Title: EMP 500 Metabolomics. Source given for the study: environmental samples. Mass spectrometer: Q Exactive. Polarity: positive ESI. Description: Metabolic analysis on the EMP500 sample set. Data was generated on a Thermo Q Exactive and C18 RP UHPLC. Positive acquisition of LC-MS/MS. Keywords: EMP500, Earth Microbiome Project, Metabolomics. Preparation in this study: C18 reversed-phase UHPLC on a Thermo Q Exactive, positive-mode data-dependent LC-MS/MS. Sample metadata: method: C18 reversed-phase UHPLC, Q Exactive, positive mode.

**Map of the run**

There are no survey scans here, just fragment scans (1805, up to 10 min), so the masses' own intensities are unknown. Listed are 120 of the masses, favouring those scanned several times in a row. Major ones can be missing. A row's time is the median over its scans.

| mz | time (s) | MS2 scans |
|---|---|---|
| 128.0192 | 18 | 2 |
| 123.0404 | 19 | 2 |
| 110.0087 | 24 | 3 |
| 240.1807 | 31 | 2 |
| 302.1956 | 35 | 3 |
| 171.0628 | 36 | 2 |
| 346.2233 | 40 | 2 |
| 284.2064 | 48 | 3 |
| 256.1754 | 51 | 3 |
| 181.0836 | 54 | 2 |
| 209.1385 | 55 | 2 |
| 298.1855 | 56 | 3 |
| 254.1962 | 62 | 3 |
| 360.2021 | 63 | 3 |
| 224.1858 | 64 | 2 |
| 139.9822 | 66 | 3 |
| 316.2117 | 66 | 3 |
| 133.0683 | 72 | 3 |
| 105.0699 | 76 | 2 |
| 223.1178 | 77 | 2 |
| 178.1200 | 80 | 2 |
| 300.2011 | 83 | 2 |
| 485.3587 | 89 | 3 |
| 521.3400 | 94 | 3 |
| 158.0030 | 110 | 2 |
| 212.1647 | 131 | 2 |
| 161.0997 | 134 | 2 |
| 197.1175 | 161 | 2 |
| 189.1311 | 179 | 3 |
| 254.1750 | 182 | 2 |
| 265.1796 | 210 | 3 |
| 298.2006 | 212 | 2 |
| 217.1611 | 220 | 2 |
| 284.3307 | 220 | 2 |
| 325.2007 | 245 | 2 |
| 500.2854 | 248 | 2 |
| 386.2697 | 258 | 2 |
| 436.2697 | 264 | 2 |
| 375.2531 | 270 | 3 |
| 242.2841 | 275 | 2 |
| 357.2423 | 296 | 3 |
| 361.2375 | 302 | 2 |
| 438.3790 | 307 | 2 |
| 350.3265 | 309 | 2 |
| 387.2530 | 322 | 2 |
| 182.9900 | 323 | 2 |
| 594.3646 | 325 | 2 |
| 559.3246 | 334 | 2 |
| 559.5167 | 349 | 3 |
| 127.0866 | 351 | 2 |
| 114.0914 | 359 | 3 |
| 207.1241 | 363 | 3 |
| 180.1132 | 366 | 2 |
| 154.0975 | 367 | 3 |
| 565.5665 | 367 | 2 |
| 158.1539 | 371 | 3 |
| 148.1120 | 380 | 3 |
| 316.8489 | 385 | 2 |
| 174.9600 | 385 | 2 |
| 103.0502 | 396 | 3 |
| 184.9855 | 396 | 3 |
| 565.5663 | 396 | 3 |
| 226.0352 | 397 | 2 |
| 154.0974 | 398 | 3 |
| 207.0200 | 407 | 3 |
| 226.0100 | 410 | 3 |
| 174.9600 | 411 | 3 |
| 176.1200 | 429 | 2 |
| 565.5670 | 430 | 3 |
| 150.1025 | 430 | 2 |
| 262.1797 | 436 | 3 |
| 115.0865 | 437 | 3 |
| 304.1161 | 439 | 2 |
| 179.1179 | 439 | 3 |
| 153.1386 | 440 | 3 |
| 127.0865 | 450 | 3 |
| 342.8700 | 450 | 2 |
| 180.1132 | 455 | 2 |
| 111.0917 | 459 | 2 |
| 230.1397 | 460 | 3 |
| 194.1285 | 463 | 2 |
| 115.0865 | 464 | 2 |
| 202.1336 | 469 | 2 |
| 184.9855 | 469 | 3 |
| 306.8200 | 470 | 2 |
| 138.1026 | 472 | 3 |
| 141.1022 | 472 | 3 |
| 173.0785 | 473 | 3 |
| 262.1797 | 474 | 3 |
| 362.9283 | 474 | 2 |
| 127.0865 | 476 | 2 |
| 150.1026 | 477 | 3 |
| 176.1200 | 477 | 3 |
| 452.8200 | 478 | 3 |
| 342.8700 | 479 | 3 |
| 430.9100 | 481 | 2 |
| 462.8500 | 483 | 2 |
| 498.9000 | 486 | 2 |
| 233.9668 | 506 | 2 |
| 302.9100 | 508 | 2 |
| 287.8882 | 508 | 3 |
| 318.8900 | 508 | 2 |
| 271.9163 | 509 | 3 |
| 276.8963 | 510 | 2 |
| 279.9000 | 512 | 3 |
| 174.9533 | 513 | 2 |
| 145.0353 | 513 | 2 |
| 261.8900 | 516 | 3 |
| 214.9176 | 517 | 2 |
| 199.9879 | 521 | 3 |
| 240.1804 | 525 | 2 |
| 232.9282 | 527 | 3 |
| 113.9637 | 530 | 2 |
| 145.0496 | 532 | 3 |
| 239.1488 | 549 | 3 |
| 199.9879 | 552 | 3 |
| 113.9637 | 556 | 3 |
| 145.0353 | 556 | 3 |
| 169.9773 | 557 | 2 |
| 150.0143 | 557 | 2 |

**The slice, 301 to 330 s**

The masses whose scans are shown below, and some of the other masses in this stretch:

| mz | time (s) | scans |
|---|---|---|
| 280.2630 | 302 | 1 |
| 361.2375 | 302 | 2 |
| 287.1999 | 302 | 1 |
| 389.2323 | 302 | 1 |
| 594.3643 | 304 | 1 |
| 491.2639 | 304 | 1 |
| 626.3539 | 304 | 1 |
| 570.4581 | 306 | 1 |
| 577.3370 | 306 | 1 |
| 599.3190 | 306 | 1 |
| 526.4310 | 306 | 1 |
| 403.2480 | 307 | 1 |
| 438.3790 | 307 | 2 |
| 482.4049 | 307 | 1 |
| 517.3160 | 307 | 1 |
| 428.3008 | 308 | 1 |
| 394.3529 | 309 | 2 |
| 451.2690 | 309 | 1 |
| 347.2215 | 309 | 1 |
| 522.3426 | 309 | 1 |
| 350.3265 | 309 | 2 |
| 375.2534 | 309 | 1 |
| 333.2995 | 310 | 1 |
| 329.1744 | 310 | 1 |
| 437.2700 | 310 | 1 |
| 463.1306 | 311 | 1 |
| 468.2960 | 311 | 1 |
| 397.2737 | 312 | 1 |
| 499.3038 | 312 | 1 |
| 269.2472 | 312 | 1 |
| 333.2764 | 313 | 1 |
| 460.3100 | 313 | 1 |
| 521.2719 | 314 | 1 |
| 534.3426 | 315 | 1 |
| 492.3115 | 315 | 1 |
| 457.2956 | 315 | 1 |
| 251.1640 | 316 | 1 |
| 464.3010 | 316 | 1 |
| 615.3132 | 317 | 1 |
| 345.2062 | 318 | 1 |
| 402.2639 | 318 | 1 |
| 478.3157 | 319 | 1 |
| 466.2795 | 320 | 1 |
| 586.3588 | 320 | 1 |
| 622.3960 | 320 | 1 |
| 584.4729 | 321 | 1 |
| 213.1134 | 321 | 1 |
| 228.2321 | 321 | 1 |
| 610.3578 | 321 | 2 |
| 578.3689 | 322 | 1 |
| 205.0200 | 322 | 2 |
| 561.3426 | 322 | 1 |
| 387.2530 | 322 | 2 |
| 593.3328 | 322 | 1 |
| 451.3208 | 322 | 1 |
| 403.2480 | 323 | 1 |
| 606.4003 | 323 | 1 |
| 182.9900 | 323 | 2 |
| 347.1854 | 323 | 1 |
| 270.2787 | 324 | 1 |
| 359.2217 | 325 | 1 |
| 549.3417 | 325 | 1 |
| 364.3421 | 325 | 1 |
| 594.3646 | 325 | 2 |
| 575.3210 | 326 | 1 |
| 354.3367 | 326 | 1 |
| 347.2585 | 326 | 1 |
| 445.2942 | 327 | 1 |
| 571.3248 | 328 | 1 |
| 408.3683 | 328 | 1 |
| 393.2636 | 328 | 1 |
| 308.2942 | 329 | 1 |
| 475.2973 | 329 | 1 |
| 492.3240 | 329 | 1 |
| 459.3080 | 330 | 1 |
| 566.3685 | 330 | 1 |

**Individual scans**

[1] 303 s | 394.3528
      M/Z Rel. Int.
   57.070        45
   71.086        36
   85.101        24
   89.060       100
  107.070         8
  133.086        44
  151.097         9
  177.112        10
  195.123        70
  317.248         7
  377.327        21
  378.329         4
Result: C21H48NO5+; most likely C21H44O5 as [M+NH4]+. No structure assigned. Estimated probability 0.99. Class: Organooxygen compounds.
Assigned peaks: 57.070 C4H9+; 71.086 C5H11+; 85.101 C6H13+; 107.070 C4H11O3+; 151.097 C6H15O4+; 195.123 C8H19O5+ (loss of C13H29N); 377.327 C21H45O5+ (loss of NH3)

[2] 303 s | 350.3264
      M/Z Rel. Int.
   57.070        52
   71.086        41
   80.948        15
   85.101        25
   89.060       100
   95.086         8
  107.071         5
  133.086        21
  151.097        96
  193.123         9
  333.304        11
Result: Tentatively 2-[2-(2-tridecoxyethoxy)ethoxy]ethanol, CCCCCCCCCCCCCOCCOCCOCCO or a related isomer (C19H40O4, [M+NH4]+). Estimated probability 0.58. Class: Organooxygen compounds.
Assigned peaks: 57.070 C4H9+; 71.086 C5H11+; 85.101 C6H13+; 95.086 C7H11+; 107.071 C4H11O3+; 151.097 C6H15O4+ (loss of C13H29N)

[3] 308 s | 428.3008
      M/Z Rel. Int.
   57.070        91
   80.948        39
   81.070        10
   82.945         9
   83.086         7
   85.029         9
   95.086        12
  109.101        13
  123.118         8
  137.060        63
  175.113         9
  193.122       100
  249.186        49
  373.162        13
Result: Ion formula probably C23H42NO6+. Estimated probability 0.63.
Assigned peaks: 57.070 C4H9+; 81.070 C6H9+; 83.086 C6H11+; 85.029 C4H5O2+; 95.086 C7H11+; 109.101 C8H13+; 123.118 C9H15+; 137.060 C8H9O2+; 193.122 C12H17O2+; 249.186 C16H25O2+ (loss of C7H17NO4)

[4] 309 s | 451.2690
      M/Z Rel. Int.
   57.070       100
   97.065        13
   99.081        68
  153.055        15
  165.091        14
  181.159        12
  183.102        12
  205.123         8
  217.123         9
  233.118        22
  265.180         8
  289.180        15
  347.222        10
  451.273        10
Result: C25H39O7+; most likely C25H38O7 as [M+H]+. No structure assigned. This ion alone may not settle the call. Estimated probability 0.72.
Assigned peaks: 57.070 C4H9+; 97.065 C6H9O+; 99.081 C6H11O+; 153.055 C8H9O3+; 165.091 C10H13O2+; 181.159 C12H21O+; 183.102 C10H15O3+; 205.123 C13H17O2+; 217.123 C14H17O2+; 233.118 C14H17O3+; 265.180 C16H25O3+ (loss of C9H14O4); 289.180 C18H25O3+ (loss of C7H14O4); 347.222 C21H31O4+ (loss of C4H8O3); 451.273 C25H39O7+ (precursor)

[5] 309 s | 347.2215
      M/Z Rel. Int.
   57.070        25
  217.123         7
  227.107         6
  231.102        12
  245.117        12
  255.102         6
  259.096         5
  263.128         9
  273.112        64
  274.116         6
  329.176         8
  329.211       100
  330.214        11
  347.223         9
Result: C21H31O4+; most likely C21H30O4 as [M+H]+. No structure assigned. Estimated probability 0.73.
Assigned peaks: 57.070 C4H9+; 217.123 C14H17O2+ (loss of C7H14O2); 231.102 C14H15O3+ (loss of C7H16O); 245.117 C15H17O3+ (loss of C6H14O); 263.128 C15H19O4+ (loss of C6H12); 329.211 C21H29O3+ (loss of H2O); 347.223 C21H31O4+ (precursor)

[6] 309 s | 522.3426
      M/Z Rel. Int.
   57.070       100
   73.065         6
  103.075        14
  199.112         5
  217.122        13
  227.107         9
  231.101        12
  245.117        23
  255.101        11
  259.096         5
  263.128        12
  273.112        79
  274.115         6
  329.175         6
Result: C29H48NO7+; most likely C29H44O7 as [M+NH4]+. No structure assigned. Estimated probability 0.80.
Assigned peaks: 57.070 C4H9+; 73.065 C4H9O+; 103.075 C5H11O2+; 199.112 C14H15O+; 217.122 C14H17O2+; 227.107 C15H15O2+; 231.101 C14H15O3+; 245.117 C15H17O3+; 255.101 C16H15O3+; 259.096 C15H15O4+; 263.128 C15H19O4+; 273.112 C16H17O4+

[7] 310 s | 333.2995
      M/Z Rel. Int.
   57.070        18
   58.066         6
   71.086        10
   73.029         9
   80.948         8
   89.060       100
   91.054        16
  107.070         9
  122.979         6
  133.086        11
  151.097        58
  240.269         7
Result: Elutes with scan 2, and together they fit one molecule, C19H40O4, as [M+NH4]+ there and [M+H]+ here. Tentatively 2-[2-(2-tridecoxyethoxy)ethoxy]ethanol, CCCCCCCCCCCCCOCCOCCOCCO or a related isomer (C19H40O4, [M+H]+). Estimated probability 0.54. Class: Organooxygen compounds.
Assigned peaks: 57.070 C4H9+; 71.086 C5H11+; 73.029 C3H5O2+; 91.054 C7H7+; 107.070 C4H11O3+; 151.097 C6H15O4+ (loss of C13H26)

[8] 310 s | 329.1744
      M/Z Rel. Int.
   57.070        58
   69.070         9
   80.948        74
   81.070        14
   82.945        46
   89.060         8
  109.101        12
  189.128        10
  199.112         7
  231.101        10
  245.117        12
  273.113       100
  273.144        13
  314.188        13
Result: Ion formula C20H25O4+; adduct and structure open. Estimated probability 0.95.
Assigned peaks: 57.070 C4H9+; 69.070 C5H9+; 81.070 C6H9+; 109.101 C8H13+; 189.128 C13H17O+ (loss of C7H8O3); 199.112 C14H15O+ (loss of C6H10O3); 231.101 C14H15O3+ (loss of C6H10O); 245.117 C15H17O3+ (loss of C5H8O); 273.113 C16H17O4+ (loss of C4H8)

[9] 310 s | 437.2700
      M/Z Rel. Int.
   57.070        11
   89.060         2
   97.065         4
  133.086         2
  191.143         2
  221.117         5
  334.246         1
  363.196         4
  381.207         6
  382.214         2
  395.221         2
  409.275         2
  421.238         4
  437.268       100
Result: Ion formula probably C28H37O4+. This scan alone may not settle the call. Estimated probability 0.63.
Candidates for C28H36O4 [M+H]+, with the chance of each: Azadirone, CC(=O)OC1CC2C(C)(C)C(=O)C=CC2(C)C2CCC3(C)C(=CCC3c3ccoc3)C12C: 0.15; not listed: 0.85
Assigned peaks: 57.070 C4H9+; 97.065 C6H9O+; 191.143 C13H19O+; 221.117 C13H17O3+; 363.196 C24H27O3+ (loss of C4H10O); 381.207 C24H29O4+ (loss of C4H8); 382.214 C24H30O4+•; 395.221 C25H31O4+ (loss of C3H6); 409.275 C27H37O3+ (loss of CO); 421.238 C27H33O4+ (loss of CH4); 437.268 C28H37O4+ (precursor)

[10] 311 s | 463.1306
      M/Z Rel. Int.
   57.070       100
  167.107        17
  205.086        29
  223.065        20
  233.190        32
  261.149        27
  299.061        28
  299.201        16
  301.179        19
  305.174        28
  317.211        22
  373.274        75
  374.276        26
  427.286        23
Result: Likely siloxane background ion. Estimated probability 0.88.

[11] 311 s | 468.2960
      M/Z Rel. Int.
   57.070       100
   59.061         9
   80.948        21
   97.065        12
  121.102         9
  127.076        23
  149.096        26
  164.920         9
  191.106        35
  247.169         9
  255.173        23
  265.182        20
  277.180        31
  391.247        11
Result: Ion formula probably C25H42NO7+. Estimated probability 0.54.
Assigned peaks: 57.070 C4H9+; 97.065 C6H9O+; 121.102 C9H13+; 127.076 C7H11O2+; 149.096 C10H13O+; 191.106 C12H15O2+; 247.169 C16H23O2+; 277.180 C17H25O3+ (loss of C8H17NO4); 391.247 C23H35O5+ (loss of C2H7NO2)

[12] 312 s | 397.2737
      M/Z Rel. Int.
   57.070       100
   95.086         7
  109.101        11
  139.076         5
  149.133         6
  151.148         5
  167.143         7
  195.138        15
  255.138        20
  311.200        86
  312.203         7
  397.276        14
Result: Ion formula C26H37O3+; adduct and structure open. Estimated probability 0.96.
Assigned peaks: 57.070 C4H9+; 95.086 C7H11+; 109.101 C8H13+; 139.076 C8H11O2+; 149.133 C11H17+; 151.148 C11H19+; 167.143 C11H19O+; 195.138 C12H19O2+; 255.138 C17H19O2+ (loss of C9H18O); 311.200 C21H27O2+ (loss of C5H10O); 397.276 C26H37O3+ (precursor)

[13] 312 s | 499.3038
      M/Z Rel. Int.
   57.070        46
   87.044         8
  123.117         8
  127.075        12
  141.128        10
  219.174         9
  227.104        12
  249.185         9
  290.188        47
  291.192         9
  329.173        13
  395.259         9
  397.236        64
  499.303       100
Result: Ion formula probably C28H44NaO6+. Estimated probability 0.52.
Assigned peaks: 57.070 C4H9+; 87.044 C4H7O2+; 123.117 C9H15+; 127.075 C7H11O2+; 141.128 C9H17O+; 219.174 C15H23O+; 227.104 C13H16NaO2+; 249.185 C16H25O2+; 290.188 C18H26O3+•; 329.173 C18H26NaO4+ (loss of C10H18O2); 395.259 C26H35O3+; 397.236 C23H34NaO4+ (loss of C5H10O2); 499.303 C28H44NaO6+ (precursor)

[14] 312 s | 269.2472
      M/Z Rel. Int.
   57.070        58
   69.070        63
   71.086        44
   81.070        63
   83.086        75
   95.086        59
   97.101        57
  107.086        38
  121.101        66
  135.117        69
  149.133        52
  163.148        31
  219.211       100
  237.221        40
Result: C17H33O2+; most likely C17H32O2 as [M+H]+. No structure assigned. Estimated probability 0.77. Class: Fatty Acyls.
Assigned peaks: 57.070 C4H9+; 69.070 C5H9+; 71.086 C5H11+ (loss of C12H22O2); 81.070 C6H9+ (loss of C11H24O2); 83.086 C6H11+ (loss of C11H22O2); 95.086 C7H11+ (loss of C10H22O2); 97.101 C7H13+ (loss of C10H20O2); 107.086 C8H11+; 121.101 C9H13+; 135.117 C10H15+; 219.211 C16H27+; 237.221 C16H29O+ (loss of CH4O)

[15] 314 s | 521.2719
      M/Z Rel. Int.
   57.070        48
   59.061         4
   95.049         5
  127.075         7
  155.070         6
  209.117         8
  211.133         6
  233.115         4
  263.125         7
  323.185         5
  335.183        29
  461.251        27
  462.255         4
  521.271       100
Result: C26H42NaO9+; most likely C26H42O9 as [M+Na]+. No structure assigned. Estimated probability 0.99.
Assigned peaks: 57.070 C4H9+; 95.049 C6H7O+; 127.075 C7H11O2+; 155.070 C8H11O3+; 209.117 C12H17O3+; 211.133 C12H19O3+; 233.115 C12H18NaO3+; 263.125 C13H20NaO4+; 323.185 C18H27O5+ (loss of C8H15NaO4); 335.183 C17H28NaO5+ (loss of C9H14O4); 461.251 C24H38NaO7+ (loss of C2H4O2); 521.271 C26H42NaO9+ (precursor)

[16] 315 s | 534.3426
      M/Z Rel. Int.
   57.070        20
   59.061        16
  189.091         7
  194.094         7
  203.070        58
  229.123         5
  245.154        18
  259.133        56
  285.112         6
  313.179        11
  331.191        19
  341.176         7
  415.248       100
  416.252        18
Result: C30H48NO7+; most likely C30H44O7 as [M+NH4]+. No structure assigned. Estimated probability 0.97.
Assigned peaks: 57.070 C4H9+; 189.091 C12H13O2+; 203.070 C12H11O3+; 229.123 C15H17O2+; 245.154 C16H21O2+; 259.133 C16H19O3+; 285.112 C17H17O4+; 313.179 C20H25O3+; 331.191 C20H27O4+; 415.248 C25H35O5+ (loss of C5H13NO2)

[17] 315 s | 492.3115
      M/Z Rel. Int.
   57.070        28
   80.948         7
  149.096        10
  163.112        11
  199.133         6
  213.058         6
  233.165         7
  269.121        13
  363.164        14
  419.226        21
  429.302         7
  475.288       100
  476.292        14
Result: C28H46NO4S+; most likely C28H42O4S as [M+NH4]+. No structure assigned. Estimated probability 0.97. Class: Benzene and substituted derivatives.
Candidates for C28H42O4S [M+NH4]+, with the chance of each: CC(C)(C)c1cc(S(=O)(=O)c2cc(C(C)(C)C)c(O)c(C(C)(C)C)c2)cc(C(C)(C)C)c1O: 0.35; not listed: 0.65
Assigned peaks: 57.070 C4H9+; 149.096 C10H13O+; 163.112 C11H15O+; 199.133 C11H19O3+; 213.058 C10H13O3S+; 269.121 C14H21O3S+; 363.164 C20H27O4S+ (loss of C8H19N); 419.226 C24H35O4S+ (loss of C4H11N); 475.288 C28H43O4S+ (loss of NH3)

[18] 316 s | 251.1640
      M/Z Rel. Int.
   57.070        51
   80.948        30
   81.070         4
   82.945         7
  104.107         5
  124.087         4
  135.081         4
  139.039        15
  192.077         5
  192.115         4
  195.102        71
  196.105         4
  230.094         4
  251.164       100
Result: C15H23O3+; most likely C15H22O3 as [M+H]+. No structure assigned. Estimated probability 0.94. Class: Benzene and substituted derivatives.
Assigned peaks: 57.070 C4H9+ (loss of C11H14O3); 81.070 C6H9+ (loss of C9H14O3); 135.081 C9H11O+ (loss of C6H12O2); 139.039 C7H7O3+ (loss of C8H16); 195.102 C11H15O3+ (loss of C4H8); 251.164 C15H23O3+ (precursor)

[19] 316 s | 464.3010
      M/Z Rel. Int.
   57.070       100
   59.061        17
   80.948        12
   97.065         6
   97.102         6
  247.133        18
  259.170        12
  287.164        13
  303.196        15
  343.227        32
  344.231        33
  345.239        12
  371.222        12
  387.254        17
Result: Ion formula probably C26H42NO6+. Estimated probability 0.84.
Assigned peaks: 57.070 C4H9+; 97.065 C6H9O+; 97.102 C7H13+; 247.133 C15H19O3+; 259.170 C17H23O2+; 287.164 C18H23O3+ (loss of C8H19NO3); 303.196 C19H27O3+ (loss of C7H15NO3); 343.227 C22H31O3+ (loss of C4H11NO3); 371.222 C23H31O4+; 387.254 C24H35O4+ (loss of C2H7NO2)

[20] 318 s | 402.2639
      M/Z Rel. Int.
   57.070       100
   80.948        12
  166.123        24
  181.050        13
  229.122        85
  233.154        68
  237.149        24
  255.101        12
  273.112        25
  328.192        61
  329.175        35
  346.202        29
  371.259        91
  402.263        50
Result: C24H36NO4+; most likely C24H35NO4 as [M+H]+. No structure assigned. Estimated probability 0.92.
Assigned peaks: 57.070 C4H9+; 166.123 C10H16NO+; 181.050 C9H9O4+; 229.122 C15H17O2+ (loss of C9H19NO2); 233.154 C15H21O2+ (loss of C9H15NO2); 237.149 C14H21O3+ (loss of C10H15NO); 273.112 C16H17O4+ (loss of C8H19N); 328.192 C20H26NO3+ (loss of C4H10O); 329.175 C20H25O4+ (loss of C4H11N); 346.202 C20H28NO4+ (loss of C4H8); 402.263 C24H36NO4+ (precursor)

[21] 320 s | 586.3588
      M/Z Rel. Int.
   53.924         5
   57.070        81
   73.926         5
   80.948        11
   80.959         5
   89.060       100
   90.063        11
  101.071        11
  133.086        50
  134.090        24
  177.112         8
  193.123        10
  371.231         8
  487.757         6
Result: Fragments with one fitting formula: 101.071 C4H9N2O+, 89.060 C4H9O2+, 57.070 C4H9+. Often a marker: 89.060 (polyethylene glycol unit); isomers are possible.

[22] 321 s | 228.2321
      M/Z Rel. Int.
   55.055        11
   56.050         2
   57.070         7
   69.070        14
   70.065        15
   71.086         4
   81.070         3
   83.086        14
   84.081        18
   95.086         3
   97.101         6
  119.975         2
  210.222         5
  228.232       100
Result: Ion formula C14H30NO+; adduct and structure open. Estimated probability 1.00.
Assigned peaks: 55.055 C4H7+ (loss of C10H23NO); 56.050 C3H6N+ (loss of C11H24O); 57.070 C4H9+ (loss of C10H21NO); 69.070 C5H9+ (loss of C9H21NO); 70.065 C4H8N+ (loss of C10H22O); 71.086 C5H11+ (loss of C9H19NO); 81.070 C6H9+; 83.086 C6H11+ (loss of C8H19NO); 84.081 C5H10N+ (loss of C9H20O); 95.086 C7H11+; 97.101 C7H13+ (loss of C7H17NO); 210.222 C14H28N+ (loss of H2O); 228.232 C14H30NO+ (precursor)

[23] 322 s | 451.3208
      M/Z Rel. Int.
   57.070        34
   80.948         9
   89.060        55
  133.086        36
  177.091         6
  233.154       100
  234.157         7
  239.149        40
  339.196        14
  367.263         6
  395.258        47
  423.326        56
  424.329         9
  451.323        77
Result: C30H43O3+; most likely C30H42O3 as [M+H]+. No structure assigned. Estimated probability 0.90.
Candidates for C30H42O3 [M+H]+, with the chance of each: CC(C)(C)C1=CC(=CC(=O)c2cc(C(C)(C)C)c(O)c(C(C)(C)C)c2)C=C(C(C)(C)C)C1=O: 0.39; CC(C)(C)c1cc2c(c(C(C)(C)C)c1)OC(=O)C2c1cc(C(C)(C)C)c(O)c(C(C)(C)C)c1: 0.06; CC(C)(C)c1cc2c(c(C(C)(C)C)c1)OC1OC2Oc2c1cc(C(C)(C)C)cc2C(C)(C)C: 0.06; not listed: 0.49
Assigned peaks: 57.070 C4H9+; 177.091 C11H13O2+; 233.154 C15H21O2+; 339.196 C22H27O3+ (loss of C8H16); 367.263 C25H35O2+ (loss of C5H8O); 395.258 C26H35O3+ (loss of C4H8); 423.326 C29H43O2+ (loss of CO); 451.323 C30H43O3+ (precursor)

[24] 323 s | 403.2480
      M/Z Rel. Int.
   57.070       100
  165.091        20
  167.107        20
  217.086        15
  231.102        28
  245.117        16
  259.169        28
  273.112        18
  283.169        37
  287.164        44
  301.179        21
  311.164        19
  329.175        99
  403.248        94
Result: Ion formula C24H35O5+; adduct and structure open. Estimated probability 1.00.
Assigned peaks: 57.070 C4H9+; 165.091 C10H13O2+; 167.107 C10H15O2+; 217.086 C13H13O3+ (loss of C11H22O2); 231.102 C14H15O3+ (loss of C10H20O2); 245.117 C15H17O3+ (loss of C9H18O2); 259.169 C17H23O2+ (loss of C7H12O3); 273.112 C16H17O4+ (loss of C8H18O); 283.169 C19H23O2+ (loss of C5H12O3); 287.164 C18H23O3+ (loss of C6H12O2); 301.179 C19H25O3+ (loss of C5H10O2); 329.175 C20H25O4+ (loss of C4H10O); 403.248 C24H35O5+ (precursor)

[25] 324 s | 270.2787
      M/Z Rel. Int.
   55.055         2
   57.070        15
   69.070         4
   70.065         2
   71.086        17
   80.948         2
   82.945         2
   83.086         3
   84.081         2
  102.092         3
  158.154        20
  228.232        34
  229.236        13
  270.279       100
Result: C17H36NO+; most likely C17H35NO as [M+H]+. No structure assigned. Estimated probability 0.98.
Assigned peaks: 55.055 C4H7+; 57.070 C4H9+; 69.070 C5H9+; 70.065 C4H8N+; 71.086 C5H11+ (loss of C12H25NO); 83.086 C6H11+ (loss of C11H25NO); 84.081 C5H10N+ (loss of C12H26O); 102.092 C5H12NO+ (loss of C12H24); 158.154 C9H20NO+ (loss of C8H16); 228.232 C14H30NO+ (loss of C3H6); 270.279 C17H36NO+ (precursor)

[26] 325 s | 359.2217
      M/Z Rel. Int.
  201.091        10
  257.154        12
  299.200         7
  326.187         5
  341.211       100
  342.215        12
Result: C22H31O4+; most likely C22H30O4 as [M+H]+. No structure assigned. Estimated probability 0.99. Class: Benzopyrans.
Candidates for C22H30O4 [M+H]+, with the chance of each: delta(9)-Tetrahydrocannabinolic acid, CCCCCc1cc2c(c(O)c1C(=O)O)C1C=C(C)CCC1C(C)(C)O2: 0.44; CCCCCc1cc2c(c(O)c1C(=O)O)C1C3C(CCC3(C)O2)C1(C)C: 0.12; CCCCCc1cc2c3c(c1C(=O)O)OC1(C)CCC(C3C1)C(C)(C)O2: 0.08; Thca-b, CCCCCc1cc(O)c2c(c1C(=O)O)OC(C)(C)C1CCC(C)=CC21: 0.06; CCCCc1cc2c(c(O)c1C(=O)O)C1(C)C=C(C)CCC1C(C)(C)O2: 0.06; not listed: 0.24
Assigned peaks: 201.091 C13H13O2+ (loss of C9H18O2); 257.154 C17H21O2+ (loss of C5H10O2); 299.200 C20H27O2+ (loss of C2H4O2); 341.211 C22H29O3+ (loss of H2O)

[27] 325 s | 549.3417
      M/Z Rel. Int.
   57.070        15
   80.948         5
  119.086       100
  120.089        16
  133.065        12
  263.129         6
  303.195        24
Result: C31H49O8+; most likely C31H48O8 as [M+H]+. No structure assigned. This ion alone may not settle the call. Estimated probability 0.91.
Assigned peaks: 57.070 C4H9+; 119.086 C9H11+; 133.065 C9H9O+; 263.129 C15H19O4+; 303.195 C19H27O3+

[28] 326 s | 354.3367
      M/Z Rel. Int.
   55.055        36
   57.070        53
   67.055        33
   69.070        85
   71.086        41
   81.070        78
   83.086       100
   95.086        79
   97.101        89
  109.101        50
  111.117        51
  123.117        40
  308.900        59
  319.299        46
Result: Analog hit: FA 22:1 amide | [M+H]+ | delta +15.9949 | +O. That gives C22H43NO2 ([M+H]+). Treat the relationship as a lead only.
Assigned peaks: 55.055 C4H7+; 57.070 C4H9+; 67.055 C5H7+; 69.070 C5H9+; 71.086 C5H11+; 81.070 C6H9+; 83.086 C6H11+; 95.086 C7H11+; 97.101 C7H13+; 109.101 C8H13+; 111.117 C8H15+; 123.117 C9H15+; 319.299 C22H39O+ (loss of H2O + NH3)

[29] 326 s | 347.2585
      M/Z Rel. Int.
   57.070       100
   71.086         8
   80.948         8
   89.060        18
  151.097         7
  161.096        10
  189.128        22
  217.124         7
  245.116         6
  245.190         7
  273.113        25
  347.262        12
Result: Ion formula C22H35O3+; adduct and structure open. Estimated probability 0.93.
Assigned peaks: 57.070 C4H9+; 71.086 C5H11+; 161.096 C11H13O+ (loss of C11H22O2); 189.128 C13H17O+ (loss of C9H18O2); 217.124 C14H17O2+ (loss of C8H18O); 245.190 C17H25O+ (loss of C5H10O2); 347.262 C22H35O3+ (precursor)

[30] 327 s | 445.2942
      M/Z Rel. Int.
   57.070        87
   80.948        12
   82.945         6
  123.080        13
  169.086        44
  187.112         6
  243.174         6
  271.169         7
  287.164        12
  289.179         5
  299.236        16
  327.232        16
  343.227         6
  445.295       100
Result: Ion formula C27H41O5+; adduct and structure open. Estimated probability 0.99.
Assigned peaks: 57.070 C4H9+; 123.080 C8H11O+; 169.086 C9H13O3+; 187.112 C13H15O+; 243.174 C17H23O+; 271.169 C18H23O2+ (loss of C9H18O3); 287.164 C18H23O3+ (loss of C9H18O2); 289.179 C18H25O3+ (loss of C9H16O2); 327.232 C22H31O2+ (loss of C5H10O3); 343.227 C22H31O3+ (loss of C5H10O2); 445.295 C27H41O5+ (precursor)

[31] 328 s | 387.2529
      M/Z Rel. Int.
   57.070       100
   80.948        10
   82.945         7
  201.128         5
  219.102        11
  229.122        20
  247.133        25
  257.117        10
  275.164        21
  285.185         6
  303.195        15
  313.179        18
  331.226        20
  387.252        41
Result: Ion formula C24H35O4+; adduct and structure open. Estimated probability 1.00.
Assigned peaks: 57.070 C4H9+; 201.128 C14H17O+ (loss of C10H18O3); 219.102 C13H15O3+ (loss of C11H20O); 229.122 C15H17O2+ (loss of C9H18O2); 247.133 C15H19O3+ (loss of C9H16O); 257.117 C16H17O3+ (loss of C8H18O); 275.164 C17H23O3+ (loss of C7H12O); 285.185 C19H25O2+ (loss of C5H10O2); 303.195 C19H27O3+ (loss of C5H8O); 313.179 C20H25O3+ (loss of C4H10O); 331.226 C21H31O3+ (loss of C3H4O); 387.252 C24H35O4+ (precursor)

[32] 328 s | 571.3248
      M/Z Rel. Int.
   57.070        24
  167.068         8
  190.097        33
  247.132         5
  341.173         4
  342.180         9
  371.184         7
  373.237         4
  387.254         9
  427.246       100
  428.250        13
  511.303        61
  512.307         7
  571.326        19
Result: Comes out with scan 27, and together they fit one molecule, C31H48O8, as [M+H]+ there and [M+Na]+ here. The ion is then C31H48NaO8+.
Assigned peaks: 57.070 C4H9+; 167.068 C7H12NaO3+; 247.132 C15H19O3+; 341.173 C19H26NaO4+; 371.184 C20H28NaO5+; 387.254 C24H35O4+ (loss of C7H13NaO4); 427.246 C24H36NaO5+ (loss of C7H12O3); 511.303 C29H44NaO6+ (loss of C2H4O2); 571.326 C31H48NaO8+ (precursor)

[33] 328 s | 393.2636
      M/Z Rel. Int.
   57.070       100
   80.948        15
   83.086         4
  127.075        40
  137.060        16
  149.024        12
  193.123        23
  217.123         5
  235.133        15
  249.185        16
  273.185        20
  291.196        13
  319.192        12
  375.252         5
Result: Ion formula C23H37O5+; adduct and structure open. Estimated probability 0.99.
Assigned peaks: 57.070 C4H9+; 83.086 C6H11+; 127.075 C7H11O2+; 137.060 C8H9O2+; 149.024 C8H5O3+; 193.123 C12H17O2+; 217.123 C14H17O2+ (loss of C9H20O3); 235.133 C14H19O3+ (loss of C9H18O2); 249.185 C16H25O2+ (loss of C7H12O3); 273.185 C18H25O2+ (loss of C5H12O3); 291.196 C18H27O3+ (loss of C5H10O2); 319.192 C19H27O4+ (loss of C4H10O); 375.252 C23H35O4+ (loss of H2O)

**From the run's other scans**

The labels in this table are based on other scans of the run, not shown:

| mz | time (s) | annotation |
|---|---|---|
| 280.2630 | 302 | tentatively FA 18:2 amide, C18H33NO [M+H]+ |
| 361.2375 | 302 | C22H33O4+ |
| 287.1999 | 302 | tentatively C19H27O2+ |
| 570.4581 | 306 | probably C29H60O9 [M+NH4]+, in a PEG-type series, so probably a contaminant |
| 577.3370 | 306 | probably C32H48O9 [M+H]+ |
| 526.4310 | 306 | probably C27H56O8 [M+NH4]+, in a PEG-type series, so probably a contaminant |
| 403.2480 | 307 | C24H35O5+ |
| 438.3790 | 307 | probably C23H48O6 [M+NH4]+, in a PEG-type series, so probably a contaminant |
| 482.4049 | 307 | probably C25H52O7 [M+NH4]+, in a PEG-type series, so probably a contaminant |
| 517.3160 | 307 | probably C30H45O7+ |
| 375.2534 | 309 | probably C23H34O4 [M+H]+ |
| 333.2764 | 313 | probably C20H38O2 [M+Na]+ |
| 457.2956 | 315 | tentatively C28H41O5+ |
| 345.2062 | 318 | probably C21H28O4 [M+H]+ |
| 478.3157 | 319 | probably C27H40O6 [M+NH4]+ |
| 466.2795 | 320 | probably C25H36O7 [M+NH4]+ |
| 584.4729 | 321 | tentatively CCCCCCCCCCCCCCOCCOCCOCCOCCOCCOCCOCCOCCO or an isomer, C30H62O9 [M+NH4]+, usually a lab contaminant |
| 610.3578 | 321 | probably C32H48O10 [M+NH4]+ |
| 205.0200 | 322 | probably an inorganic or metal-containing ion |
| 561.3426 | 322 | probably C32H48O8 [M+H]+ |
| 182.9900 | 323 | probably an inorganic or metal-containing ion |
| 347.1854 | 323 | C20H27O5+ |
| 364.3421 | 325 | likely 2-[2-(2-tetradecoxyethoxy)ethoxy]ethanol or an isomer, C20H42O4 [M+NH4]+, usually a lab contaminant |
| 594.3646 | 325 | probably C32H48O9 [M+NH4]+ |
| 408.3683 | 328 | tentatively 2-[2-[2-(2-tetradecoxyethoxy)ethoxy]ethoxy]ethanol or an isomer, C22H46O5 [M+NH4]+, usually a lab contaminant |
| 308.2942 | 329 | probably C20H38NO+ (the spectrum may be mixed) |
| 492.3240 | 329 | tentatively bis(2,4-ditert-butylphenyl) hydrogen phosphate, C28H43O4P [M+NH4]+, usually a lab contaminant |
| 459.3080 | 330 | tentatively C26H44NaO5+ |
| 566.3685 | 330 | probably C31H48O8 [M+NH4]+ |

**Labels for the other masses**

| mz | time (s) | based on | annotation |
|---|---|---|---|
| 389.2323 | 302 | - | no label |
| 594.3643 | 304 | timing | probably [M+NH4]+ of the molecule that gives 577.3370 (C32H48O9) |
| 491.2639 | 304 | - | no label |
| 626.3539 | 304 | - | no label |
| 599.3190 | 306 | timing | probably [M+Na]+ of the molecule that gives 577.3370 (C32H48O9) |
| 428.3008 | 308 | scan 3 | tentatively C23H42NO6+ |
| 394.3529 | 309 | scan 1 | probably C21H44O5 [M+NH4]+, in a PEG-type series, so probably a contaminant |
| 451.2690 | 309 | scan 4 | probably C25H38O7 [M+H]+ |
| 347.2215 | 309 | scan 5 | probably C21H30O4 [M+H]+ |
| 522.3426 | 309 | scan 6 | probably C29H44O7 [M+NH4]+ |
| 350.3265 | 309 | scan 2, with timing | probably [M+NH4]+ of the molecule that gives 333.2995 (tentatively 2-[2-(2-tridecoxyethoxy)ethoxy]ethanol or an isomer), usually a lab contaminant |
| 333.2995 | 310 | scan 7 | tentatively 2-[2-(2-tridecoxyethoxy)ethoxy]ethanol or an isomer, C19H40O4 [M+H]+, usually a lab contaminant |
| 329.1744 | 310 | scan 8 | C20H25O4+ |
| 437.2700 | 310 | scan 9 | tentatively C28H37O4+ |
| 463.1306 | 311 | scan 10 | probably a siloxane background ion |
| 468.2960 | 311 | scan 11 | tentatively C25H42NO7+ |
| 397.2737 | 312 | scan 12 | C26H37O3+ |
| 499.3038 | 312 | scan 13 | tentatively C28H44NaO6+ |
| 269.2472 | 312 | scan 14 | probably C17H32O2 [M+H]+ |
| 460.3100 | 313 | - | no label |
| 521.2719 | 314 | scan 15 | probably C26H42O9 [M+Na]+ |
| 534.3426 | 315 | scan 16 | probably C30H44O7 [M+NH4]+ |
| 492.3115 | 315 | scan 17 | probably C28H42O4S [M+NH4]+ |
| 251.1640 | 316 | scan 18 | probably C15H22O3 [M+H]+ |
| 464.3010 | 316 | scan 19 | tentatively C26H42NO6+ |
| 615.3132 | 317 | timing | probably [M+Na]+ of the molecule that gives 610.3578 (C32H48O10) |
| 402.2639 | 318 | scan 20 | probably C24H35NO4 [M+H]+ |
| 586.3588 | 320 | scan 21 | no label |
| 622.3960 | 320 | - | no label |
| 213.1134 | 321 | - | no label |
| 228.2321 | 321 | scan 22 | C14H30NO+ |
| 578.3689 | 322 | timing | probably [M+NH4]+ of the molecule that gives 561.3426 (C32H48O8) |
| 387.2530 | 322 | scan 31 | C24H35O4+ |
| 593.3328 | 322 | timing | probably [M+H]+ of the molecule that gives 610.3578 (C32H48O10) |
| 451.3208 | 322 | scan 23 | probably C30H42O3 [M+H]+ |
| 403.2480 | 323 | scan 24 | C24H35O5+ |
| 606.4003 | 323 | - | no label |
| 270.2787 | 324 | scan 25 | probably C17H35NO [M+H]+ |
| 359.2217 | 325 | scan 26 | probably C22H30O4 [M+H]+ |
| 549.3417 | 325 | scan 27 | probably C31H48O8 [M+H]+ |
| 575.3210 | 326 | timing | probably [M+H-H2O]+ of the molecule that gives 610.3578 (C32H48O10) |
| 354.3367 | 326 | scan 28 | probably C22H43NO2 [M+H]+ |
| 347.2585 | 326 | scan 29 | C22H35O3+ |
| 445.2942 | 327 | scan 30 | C27H41O5+ |
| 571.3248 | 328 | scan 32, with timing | probably [M+Na]+ of the molecule that gives 549.3417 (C31H48O8) |
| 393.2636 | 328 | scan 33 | C23H37O5+ |
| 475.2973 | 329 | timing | probably [M+H]+ of the molecule that gives 492.3240 (C28H43O4P), usually a lab contaminant |

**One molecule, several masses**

- At 306 s, 3 masses probably come from one molecule, C32H48O9: 577.3370 [M+H]+, 599.3190 [M+Na]+ and 594.3643 [M+NH4]+.
- At 310 s, 2 masses probably come from one molecule, tentatively 2-[2-(2-tridecoxyethoxy)ethoxy]ethanol or an isomer (C19H40O4), usually a lab contaminant: 333.2995 [M+H]+ and 350.3265 [M+NH4]+.
- At 321 s, 4 masses probably come from one molecule, C32H48O10: 610.3578 [M+NH4]+, 593.3328 [M+H]+, 615.3132 [M+Na]+ and 575.3210 [M+H-H2O]+.
- At 322 s, 2 masses probably come from one molecule, C32H48O8: 561.3426 [M+H]+ and 578.3689 [M+NH4]+.
- At 325 s, 2 masses probably come from one molecule, C31H48O8: 549.3417 [M+H]+ and 571.3248 [M+Na]+.
- At 329 s, 2 masses probably come from one molecule, tentatively bis(2,4-ditert-butylphenyl) hydrogen phosphate (C28H43O4P), usually a lab contaminant: 492.3240 [M+NH4]+ and 475.2973 [M+H]+.